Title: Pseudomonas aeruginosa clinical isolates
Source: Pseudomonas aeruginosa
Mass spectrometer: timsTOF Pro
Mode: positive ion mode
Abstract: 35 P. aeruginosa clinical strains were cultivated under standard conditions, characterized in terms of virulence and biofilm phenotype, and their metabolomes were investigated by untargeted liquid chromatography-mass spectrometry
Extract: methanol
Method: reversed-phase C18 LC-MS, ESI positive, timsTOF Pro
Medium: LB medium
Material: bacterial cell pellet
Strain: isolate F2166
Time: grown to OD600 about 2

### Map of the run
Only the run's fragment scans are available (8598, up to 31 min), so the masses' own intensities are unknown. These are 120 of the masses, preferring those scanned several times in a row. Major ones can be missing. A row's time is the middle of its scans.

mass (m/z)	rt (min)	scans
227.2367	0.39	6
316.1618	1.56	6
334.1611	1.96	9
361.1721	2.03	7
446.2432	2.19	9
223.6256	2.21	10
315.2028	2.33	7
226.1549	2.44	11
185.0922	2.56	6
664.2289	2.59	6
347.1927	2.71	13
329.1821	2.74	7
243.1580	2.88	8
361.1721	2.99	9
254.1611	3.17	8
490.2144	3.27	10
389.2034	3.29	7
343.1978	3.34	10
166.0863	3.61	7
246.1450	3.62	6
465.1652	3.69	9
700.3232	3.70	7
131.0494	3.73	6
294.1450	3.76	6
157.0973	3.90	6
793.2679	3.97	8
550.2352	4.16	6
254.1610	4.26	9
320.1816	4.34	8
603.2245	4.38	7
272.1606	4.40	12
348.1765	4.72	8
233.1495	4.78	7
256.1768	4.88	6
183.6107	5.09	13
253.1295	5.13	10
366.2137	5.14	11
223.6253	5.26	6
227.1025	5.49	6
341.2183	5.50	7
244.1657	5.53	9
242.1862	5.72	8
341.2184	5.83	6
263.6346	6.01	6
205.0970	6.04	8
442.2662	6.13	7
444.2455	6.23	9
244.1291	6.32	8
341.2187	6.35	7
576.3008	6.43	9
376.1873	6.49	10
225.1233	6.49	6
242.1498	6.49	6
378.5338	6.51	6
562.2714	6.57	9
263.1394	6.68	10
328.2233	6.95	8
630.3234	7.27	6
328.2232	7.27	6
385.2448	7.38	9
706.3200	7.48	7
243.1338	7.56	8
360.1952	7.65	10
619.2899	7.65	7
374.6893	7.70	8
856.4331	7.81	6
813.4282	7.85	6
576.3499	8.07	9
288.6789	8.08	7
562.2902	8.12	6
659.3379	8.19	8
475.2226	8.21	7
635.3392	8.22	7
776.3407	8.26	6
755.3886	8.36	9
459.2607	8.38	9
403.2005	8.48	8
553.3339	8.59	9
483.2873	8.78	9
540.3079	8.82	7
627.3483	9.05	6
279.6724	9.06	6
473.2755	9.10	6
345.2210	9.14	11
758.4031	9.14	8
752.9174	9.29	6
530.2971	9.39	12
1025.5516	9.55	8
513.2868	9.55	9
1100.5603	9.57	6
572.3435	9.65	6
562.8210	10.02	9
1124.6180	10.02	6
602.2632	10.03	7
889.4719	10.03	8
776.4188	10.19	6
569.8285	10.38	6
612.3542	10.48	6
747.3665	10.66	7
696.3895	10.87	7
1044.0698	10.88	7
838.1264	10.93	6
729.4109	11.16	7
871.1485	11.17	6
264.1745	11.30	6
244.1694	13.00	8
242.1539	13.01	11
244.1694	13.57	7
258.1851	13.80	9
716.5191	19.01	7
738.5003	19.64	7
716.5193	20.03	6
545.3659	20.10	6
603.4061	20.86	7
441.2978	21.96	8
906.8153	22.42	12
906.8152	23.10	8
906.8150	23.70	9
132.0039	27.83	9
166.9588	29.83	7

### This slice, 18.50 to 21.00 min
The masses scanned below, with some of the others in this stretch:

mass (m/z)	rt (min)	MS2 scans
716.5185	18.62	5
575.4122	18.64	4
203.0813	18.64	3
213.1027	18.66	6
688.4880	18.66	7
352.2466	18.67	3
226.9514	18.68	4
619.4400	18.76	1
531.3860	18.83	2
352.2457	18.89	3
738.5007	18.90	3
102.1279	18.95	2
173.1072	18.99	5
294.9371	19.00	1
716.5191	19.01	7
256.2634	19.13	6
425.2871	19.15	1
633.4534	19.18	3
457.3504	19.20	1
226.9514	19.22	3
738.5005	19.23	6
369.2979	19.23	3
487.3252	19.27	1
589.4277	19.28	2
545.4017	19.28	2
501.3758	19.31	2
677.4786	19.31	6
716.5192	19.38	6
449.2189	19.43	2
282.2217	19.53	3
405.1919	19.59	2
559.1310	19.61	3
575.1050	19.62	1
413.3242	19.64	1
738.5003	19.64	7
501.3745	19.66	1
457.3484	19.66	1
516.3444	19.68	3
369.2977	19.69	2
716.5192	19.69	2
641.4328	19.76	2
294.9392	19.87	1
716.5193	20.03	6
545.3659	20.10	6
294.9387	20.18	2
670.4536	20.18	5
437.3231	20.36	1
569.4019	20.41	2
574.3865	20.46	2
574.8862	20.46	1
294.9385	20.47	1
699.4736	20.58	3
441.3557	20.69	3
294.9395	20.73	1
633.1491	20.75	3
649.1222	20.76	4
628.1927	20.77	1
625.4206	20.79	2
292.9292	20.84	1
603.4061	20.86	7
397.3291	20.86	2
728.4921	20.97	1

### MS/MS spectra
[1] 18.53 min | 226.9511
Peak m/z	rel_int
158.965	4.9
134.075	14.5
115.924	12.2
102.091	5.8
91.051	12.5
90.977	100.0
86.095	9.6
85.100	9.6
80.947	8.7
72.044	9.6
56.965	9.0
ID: Likely salt cluster ion. A better scan would help confirm this.

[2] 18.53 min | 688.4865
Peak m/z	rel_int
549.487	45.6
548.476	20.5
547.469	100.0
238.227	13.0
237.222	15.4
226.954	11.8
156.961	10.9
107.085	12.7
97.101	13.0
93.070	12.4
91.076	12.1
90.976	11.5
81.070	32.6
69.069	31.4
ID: Neutral losses: C2H8NO4P to 547.469. By mass alone: 107.085 C8H11+, 97.101 C7H13+, 93.070 C7H9+, 91.076 C4H11O2+, 81.070 C6H9+.

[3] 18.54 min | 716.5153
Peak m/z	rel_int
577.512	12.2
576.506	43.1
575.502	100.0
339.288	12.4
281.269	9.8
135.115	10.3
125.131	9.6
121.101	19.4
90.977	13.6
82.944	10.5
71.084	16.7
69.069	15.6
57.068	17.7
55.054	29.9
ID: By mass alone: 121.101 C9H13+, 69.069 C5H9+, 55.054 C4H7+.

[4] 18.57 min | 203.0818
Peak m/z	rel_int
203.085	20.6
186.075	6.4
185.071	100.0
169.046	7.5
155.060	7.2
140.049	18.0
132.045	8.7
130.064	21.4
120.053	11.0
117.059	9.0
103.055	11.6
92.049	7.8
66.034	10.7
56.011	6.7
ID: [M+H]+ of C11H10N2O2, probably Vasicinone, O=c1c2ccccc2nc2n1CCC2O. Likely class: Diazanaphthalenes.
Candidates for C11H10N2O2 [M+H]+, with the chance of each:
- Vasicinone, O=c1c2ccccc2nc2n1CCC2O (71%)
- other (29%)
Fragment ions:
- 185.071 = C11H9N2O+
- 140.049 = C10H6N+
- 132.045 = C8H6NO+
- 103.055 = C8H7+
- 92.049 = C6H6N+
- 66.034 = C4H4N+

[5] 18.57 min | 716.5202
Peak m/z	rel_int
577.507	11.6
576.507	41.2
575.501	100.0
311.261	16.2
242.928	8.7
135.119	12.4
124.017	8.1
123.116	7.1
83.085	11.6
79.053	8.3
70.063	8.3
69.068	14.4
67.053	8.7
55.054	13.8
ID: Fragments are those of a phosphatidylethanolamine. Mass fits PE 34:2, C39H74NO8P, as [M+H]+.
Fragment ions:
- 575.501 = C37H67O4+
- 311.261 = C22H33N+•
- 124.017 = C2H7NO3P+
- 123.116 = C9H15+
- 83.085 = C6H11+
- 55.054 = C4H7+

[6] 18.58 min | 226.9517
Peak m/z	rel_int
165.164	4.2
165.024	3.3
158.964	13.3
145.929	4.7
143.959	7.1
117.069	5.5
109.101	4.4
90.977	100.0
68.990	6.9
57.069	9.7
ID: Likely salt cluster ion.

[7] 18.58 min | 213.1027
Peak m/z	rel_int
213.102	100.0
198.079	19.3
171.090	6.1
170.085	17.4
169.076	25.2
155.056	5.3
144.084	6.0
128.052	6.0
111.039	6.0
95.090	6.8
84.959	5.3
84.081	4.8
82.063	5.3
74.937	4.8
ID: The ion is C13H13N2O+. A better scan would help confirm this.

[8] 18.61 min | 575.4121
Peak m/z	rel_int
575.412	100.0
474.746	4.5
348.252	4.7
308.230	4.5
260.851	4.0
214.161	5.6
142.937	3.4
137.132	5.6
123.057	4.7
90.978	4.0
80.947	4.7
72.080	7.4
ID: Ion formula probably C29H60NaO9+. This ion alone may not settle the call.

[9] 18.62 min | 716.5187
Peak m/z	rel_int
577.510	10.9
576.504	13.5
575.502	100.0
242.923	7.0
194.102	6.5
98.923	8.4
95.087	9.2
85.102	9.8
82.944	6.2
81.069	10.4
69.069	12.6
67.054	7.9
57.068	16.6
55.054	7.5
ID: Level 3: PE 34:2 | C39H74NO8P | [M+H]+.
Fragment ions:
- 575.502 = C37H67O4+
- 194.102 = C7H16NO5+
- 85.102 = C6H13+
- 69.069 = C5H9+
- 67.054 = C5H7+
- 55.054 = C4H7+

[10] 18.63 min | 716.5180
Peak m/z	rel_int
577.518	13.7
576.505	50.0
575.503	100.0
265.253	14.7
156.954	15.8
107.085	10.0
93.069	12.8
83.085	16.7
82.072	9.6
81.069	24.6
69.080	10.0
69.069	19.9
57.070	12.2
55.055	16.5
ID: By mass alone: 107.085 C8H11+, 93.069 C7H9+, 83.085 C6H11+, 81.069 C6H9+, 69.069 C5H9+, 57.070 C4H9+, 55.055 C4H7+.

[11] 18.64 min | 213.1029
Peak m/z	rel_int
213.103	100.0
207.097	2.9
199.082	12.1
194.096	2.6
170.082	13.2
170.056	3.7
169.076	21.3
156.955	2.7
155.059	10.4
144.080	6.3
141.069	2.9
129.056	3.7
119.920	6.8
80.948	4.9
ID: Likely formula C13H12N2O ([M+H]+, ion C13H13N2O+).

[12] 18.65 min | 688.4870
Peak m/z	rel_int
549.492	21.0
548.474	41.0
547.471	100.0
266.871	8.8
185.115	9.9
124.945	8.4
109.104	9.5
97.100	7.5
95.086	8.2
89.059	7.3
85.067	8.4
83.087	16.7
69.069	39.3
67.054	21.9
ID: By mass alone: 95.086 C7H11+, 67.054 C5H7+.

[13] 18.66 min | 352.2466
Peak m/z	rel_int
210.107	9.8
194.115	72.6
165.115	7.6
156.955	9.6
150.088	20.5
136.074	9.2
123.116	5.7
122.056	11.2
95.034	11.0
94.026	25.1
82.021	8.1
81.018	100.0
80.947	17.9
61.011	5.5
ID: Likely formula C18H35NO4 ([M+Na]+, ion C18H35NNaO4+).
Candidates for C18H35NO4 [M+Na]+, with the chance of each:
- CCCCCCCCC1OOC(CCCCCCCC(N)=O)O1 (in silico) (19%)
- other (81%)
Fragment ions:
- 194.115 = C9H17NNaO2+
- 150.088 = C7H13NNaO+
- 136.074 = C6H11NNaO+
- 123.116 = C9H15+
- 95.034 = C2H7O4+
- 94.026 = C3H5NNaO+

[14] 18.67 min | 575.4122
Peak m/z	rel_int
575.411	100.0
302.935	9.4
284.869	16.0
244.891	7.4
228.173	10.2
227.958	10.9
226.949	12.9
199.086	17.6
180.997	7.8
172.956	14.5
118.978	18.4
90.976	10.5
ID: Ion formula probably C29H60NaO9+. This ion alone may not settle the call.

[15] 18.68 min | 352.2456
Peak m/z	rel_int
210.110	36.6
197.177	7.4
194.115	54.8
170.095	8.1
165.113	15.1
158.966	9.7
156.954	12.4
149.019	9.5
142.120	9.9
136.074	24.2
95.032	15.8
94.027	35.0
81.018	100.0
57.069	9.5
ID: Likely formula C18H35NO4 ([M+Na]+, ion C18H35NNaO4+).
Candidates for C18H35NO4 [M+Na]+, with the chance of each:
- CCCCCCCCC1OOC(CCCCCCCC(N)=O)O1 (in silico) (19%)
- other (81%)
Fragment ions:
- 210.110 = C9H17NNaO3+
- 194.115 = C9H17NNaO2+
- 165.113 = C7H17O4+
- 136.074 = C6H11NNaO+
- 94.027 = C3H5NNaO+

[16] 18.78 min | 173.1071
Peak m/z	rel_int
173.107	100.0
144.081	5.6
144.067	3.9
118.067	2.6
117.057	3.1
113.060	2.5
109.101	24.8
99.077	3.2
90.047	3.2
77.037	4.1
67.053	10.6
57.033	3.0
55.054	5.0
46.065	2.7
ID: The ion is C11H13N2+. A better scan would help confirm this.

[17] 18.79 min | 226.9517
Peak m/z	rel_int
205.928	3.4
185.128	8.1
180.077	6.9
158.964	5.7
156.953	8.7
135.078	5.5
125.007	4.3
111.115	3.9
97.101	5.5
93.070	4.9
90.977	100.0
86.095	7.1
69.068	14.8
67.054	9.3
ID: No annotation.

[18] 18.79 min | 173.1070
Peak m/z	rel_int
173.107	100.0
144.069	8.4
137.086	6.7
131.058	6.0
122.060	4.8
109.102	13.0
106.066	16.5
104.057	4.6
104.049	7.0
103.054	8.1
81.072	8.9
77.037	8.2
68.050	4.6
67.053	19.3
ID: Ion formula probably C11H13N2+.

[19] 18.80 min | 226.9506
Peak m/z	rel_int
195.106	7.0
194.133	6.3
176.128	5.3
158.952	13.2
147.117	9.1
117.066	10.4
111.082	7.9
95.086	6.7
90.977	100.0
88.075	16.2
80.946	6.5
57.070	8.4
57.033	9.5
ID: Not annotated.

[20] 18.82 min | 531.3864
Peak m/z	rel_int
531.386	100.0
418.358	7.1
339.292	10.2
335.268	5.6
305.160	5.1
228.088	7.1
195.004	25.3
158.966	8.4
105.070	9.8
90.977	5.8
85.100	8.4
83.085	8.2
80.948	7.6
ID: By mass alone: 105.070 C8H9+, 83.085 C6H11+.

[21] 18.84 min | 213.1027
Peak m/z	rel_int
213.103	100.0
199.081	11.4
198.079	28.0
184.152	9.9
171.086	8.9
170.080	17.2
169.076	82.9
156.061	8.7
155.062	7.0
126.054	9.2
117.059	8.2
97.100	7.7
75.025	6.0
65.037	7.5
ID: Likely formula C13H12N2O ([M+H]+, ion C13H13N2O+). A better scan would help confirm this.
Candidates for C13H12N2O [M+H]+, with the chance of each:
- Harmine, COc1ccc2c(c1)[nH]c1c(C)nccc12 (35%)
- 6-Methoxyharman, COc1ccc2[nH]c3c(C)nccc3c2c1 (8%)
- 7-methoxy-1-methyl-2H-pyrido[3,4-b]indole, COc1ccc2c3cc[nH]c(C)c-3nc2c1 (3%)
- other (54%)
Fragment ions:
- 213.103 = C13H13N2O+ precursor
- 198.079 = C12H10N2O+•
- 169.076 = C11H9N2+

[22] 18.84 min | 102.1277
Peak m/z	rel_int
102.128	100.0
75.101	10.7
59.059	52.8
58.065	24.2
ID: Likely formula C6H15N ([M+H]+, ion C6H16N+).

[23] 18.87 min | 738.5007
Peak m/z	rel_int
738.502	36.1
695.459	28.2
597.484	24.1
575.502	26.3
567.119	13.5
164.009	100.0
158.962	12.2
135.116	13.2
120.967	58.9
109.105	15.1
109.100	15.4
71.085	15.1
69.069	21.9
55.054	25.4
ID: Neutral losses: C2H8NO4P to 597.484. By mass alone: 135.116 C10H15+, 71.085 C5H11+, 55.054 C4H7+.

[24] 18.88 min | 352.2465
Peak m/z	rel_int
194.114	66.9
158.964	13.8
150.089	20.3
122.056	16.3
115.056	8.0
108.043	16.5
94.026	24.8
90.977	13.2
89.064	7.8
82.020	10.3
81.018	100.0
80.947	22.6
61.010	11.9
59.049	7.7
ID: Likely formula C18H35NO4 ([M+Na]+, ion C18H35NNaO4+). A better scan would help confirm this.
Candidates for C18H35NO4 [M+Na]+, with the chance of each:
- CCCCCCCCC1OOC(CCCCCCCC(N)=O)O1 (in silico) (12%)
- other (88%)
Fragment ions:
- 150.089 = C7H13NNaO+
- 108.043 = C4H7NNaO+
- 94.026 = C3H5NNaO+
- 59.049 = C3H7O+

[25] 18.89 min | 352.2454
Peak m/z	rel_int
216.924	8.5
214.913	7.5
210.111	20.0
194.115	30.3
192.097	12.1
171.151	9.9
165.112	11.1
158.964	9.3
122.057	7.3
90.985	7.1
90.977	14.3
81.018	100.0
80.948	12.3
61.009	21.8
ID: Ion formula probably C18H35NNaO4+.
Candidates for C18H35NO4 [M+Na]+, with the chance of each:
- CCCCCCCCC1OOC(CCCCCCCC(N)=O)O1 (in silico) (14%)
- other (86%)
Fragment ions:
- 194.115 = C9H17NNaO2+
- 165.112 = C7H17O4+
- 122.057 = C5H9NNaO+

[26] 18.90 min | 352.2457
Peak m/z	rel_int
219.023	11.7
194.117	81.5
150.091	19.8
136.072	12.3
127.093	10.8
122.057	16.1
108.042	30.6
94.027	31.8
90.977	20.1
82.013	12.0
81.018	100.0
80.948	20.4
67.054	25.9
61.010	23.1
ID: Ion formula probably C18H35NNaO4+. A better scan would help confirm this.

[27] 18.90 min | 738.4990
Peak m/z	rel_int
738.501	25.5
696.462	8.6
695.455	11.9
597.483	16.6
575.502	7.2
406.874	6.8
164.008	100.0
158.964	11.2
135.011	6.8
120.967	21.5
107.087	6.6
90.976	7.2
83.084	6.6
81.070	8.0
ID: Neutral losses: C2H8NO4P to 597.483. By mass alone: 81.070 C6H9+.

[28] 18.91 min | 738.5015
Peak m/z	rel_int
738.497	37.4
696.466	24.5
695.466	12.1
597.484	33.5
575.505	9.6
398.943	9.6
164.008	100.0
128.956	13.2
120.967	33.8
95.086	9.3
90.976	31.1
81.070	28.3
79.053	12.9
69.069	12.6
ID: Neutral losses: C2H8NO4P to 597.484. By mass alone: 95.086 C7H11+, 81.070 C6H9+, 69.069 C5H9+.

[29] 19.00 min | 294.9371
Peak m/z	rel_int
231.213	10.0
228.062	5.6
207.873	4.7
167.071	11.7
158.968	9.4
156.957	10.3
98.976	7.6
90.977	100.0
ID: Likely salt cluster ion.

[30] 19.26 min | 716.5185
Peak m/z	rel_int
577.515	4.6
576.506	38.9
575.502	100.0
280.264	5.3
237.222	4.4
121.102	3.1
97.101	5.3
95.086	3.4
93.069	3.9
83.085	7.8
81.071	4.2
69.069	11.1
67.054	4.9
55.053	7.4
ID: Fragments are those of a phosphatidylethanolamine. Mass fits PE 34:2, C39H74NO8P, as [M+H]+.
Fragment ions:
- 575.502 = C37H67O4+
- 280.264 = C18H34NO+
- 237.222 = C16H29O+
- 97.101 = C7H13+
- 83.085 = C6H11+
- 81.071 = C6H9+
- 67.054 = C5H7+

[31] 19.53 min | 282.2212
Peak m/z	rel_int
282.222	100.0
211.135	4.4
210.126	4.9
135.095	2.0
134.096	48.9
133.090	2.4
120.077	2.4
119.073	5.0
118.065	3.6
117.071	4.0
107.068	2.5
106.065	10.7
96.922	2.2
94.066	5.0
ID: Likely formula C20H27N ([M+H]+, ion C20H28N+). Likely class: Benzene and substituted derivatives.
Candidates for C20H27N [M+H]+, with the chance of each:
- DBDPA, CC(C)(C)c1ccc(Nc2ccc(C(C)(C)C)cc2)cc1 (22%)
- other (78%)
Fragment ions:
- 282.222 = C20H28N+ precursor
- 134.096 = C9H12N+
- 119.073 = C8H9N+•
- 118.065 = C8H8N+
- 117.071 = C9H9+
- 106.065 = C7H8N+
- 94.066 = C6H8N+

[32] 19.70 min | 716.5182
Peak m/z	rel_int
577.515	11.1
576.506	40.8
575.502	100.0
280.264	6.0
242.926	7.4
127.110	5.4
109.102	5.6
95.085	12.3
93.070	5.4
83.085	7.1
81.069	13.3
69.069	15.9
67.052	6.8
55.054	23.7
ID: PE 34:2, C39H74NO8P, [M+H]+; phosphatidylethanolamine by its class-specific fragments.
Fragment ions:
- 575.502 = C37H67O4+
- 280.264 = C18H34NO+
- 109.102 = C8H13+
- 95.085 = C7H11+
- 93.070 = C7H9+
- 83.085 = C6H11+
- 81.069 = C6H9+
- 55.054 = C4H7+

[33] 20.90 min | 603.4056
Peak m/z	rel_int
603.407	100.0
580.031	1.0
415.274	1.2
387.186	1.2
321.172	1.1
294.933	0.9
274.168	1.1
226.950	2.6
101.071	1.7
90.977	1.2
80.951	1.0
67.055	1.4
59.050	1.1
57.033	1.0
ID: By mass alone: 101.071 C4H9N2O+, 59.050 C3H7O+.

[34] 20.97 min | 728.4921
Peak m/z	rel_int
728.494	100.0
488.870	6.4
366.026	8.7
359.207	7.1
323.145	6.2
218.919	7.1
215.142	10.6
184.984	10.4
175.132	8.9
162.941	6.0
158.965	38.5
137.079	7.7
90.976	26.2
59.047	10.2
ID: Unknown.

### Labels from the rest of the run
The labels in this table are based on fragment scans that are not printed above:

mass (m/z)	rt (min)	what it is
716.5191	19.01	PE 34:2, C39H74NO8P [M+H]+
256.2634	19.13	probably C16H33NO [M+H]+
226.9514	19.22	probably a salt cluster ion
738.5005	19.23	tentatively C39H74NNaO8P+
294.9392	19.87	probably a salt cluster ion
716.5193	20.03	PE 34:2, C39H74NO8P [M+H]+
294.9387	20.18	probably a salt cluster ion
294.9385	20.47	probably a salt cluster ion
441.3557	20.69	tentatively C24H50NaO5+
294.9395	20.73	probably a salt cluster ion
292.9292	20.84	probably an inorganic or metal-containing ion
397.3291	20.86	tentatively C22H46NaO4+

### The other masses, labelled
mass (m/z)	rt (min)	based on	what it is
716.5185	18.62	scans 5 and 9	PE 34:2, C39H74NO8P [M+H]+
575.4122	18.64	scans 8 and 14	tentatively C29H60NaO9+
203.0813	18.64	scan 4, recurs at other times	likely Vasicinone, C11H10N2O2 [M+H]+ (perhaps background, or a peak's tail)
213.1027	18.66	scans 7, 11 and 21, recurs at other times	probably C13H12N2O [M+H]+ (perhaps background, or a peak's tail)
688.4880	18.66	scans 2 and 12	unlabelled
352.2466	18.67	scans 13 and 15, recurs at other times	probably C18H35NO4 [M+Na]+ (perhaps background, or a peak's tail)
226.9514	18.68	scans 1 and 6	probably a salt cluster ion
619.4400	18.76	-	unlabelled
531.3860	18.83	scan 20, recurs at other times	unlabelled (perhaps background, or a peak's tail)
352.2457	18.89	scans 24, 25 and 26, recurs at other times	probably C18H35NO4 [M+Na]+ (perhaps background, or a peak's tail)
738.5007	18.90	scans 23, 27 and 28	unlabelled
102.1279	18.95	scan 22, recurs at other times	probably C6H15N [M+H]+ (perhaps background, or a peak's tail)
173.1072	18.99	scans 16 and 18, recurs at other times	probably C11H13N2+ (perhaps background, or a peak's tail)
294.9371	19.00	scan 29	probably a salt cluster ion
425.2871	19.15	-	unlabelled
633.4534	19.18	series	probably an ethoxylated polymer, one of a series 44.026 Da apart in neutral mass
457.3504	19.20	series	probably an ethoxylated polymer, one of a series 44.026 Da apart in neutral mass
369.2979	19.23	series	probably an ethoxylated polymer, one of a series 44.026 Da apart in neutral mass
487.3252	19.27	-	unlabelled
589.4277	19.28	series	probably an ethoxylated polymer, one of a series 44.026 Da apart in neutral mass
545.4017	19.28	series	probably an ethoxylated polymer, one of a series 44.026 Da apart in neutral mass
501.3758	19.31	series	probably an ethoxylated polymer, one of a series 44.026 Da apart in neutral mass
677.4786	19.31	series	probably an ethoxylated polymer, one of a series 44.026 Da apart in neutral mass
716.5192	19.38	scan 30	PE 34:2, C39H74NO8P [M+H]+
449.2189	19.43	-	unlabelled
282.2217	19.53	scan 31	probably C20H27N [M+H]+
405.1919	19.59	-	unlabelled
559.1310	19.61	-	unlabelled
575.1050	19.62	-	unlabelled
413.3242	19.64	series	probably an ethoxylated polymer, one of a series 44.026 Da apart in neutral mass
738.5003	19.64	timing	probably [M+Na]+ of the molecule that gives 716.5192 (PE 34:2)
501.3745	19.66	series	probably an ethoxylated polymer, one of a series 44.026 Da apart in neutral mass
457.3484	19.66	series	probably an ethoxylated polymer, one of a series 44.026 Da apart in neutral mass
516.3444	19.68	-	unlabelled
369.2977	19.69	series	probably an ethoxylated polymer, one of a series 44.026 Da apart in neutral mass
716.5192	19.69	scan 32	PE 34:2, C39H74NO8P [M+H]+
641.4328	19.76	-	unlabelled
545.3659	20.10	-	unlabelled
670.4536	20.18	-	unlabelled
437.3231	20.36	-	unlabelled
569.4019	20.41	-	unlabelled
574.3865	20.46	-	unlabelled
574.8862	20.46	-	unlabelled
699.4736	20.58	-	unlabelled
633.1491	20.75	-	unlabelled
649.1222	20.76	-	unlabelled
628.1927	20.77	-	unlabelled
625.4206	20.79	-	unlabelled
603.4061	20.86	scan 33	unlabelled
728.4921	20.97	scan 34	unlabelled

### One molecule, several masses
- At 19.69 min, 2 masses probably come from one molecule, PE 34:2 (C39H74NO8P): 716.5192 [M+H]+ and 738.5003 [M+Na]+.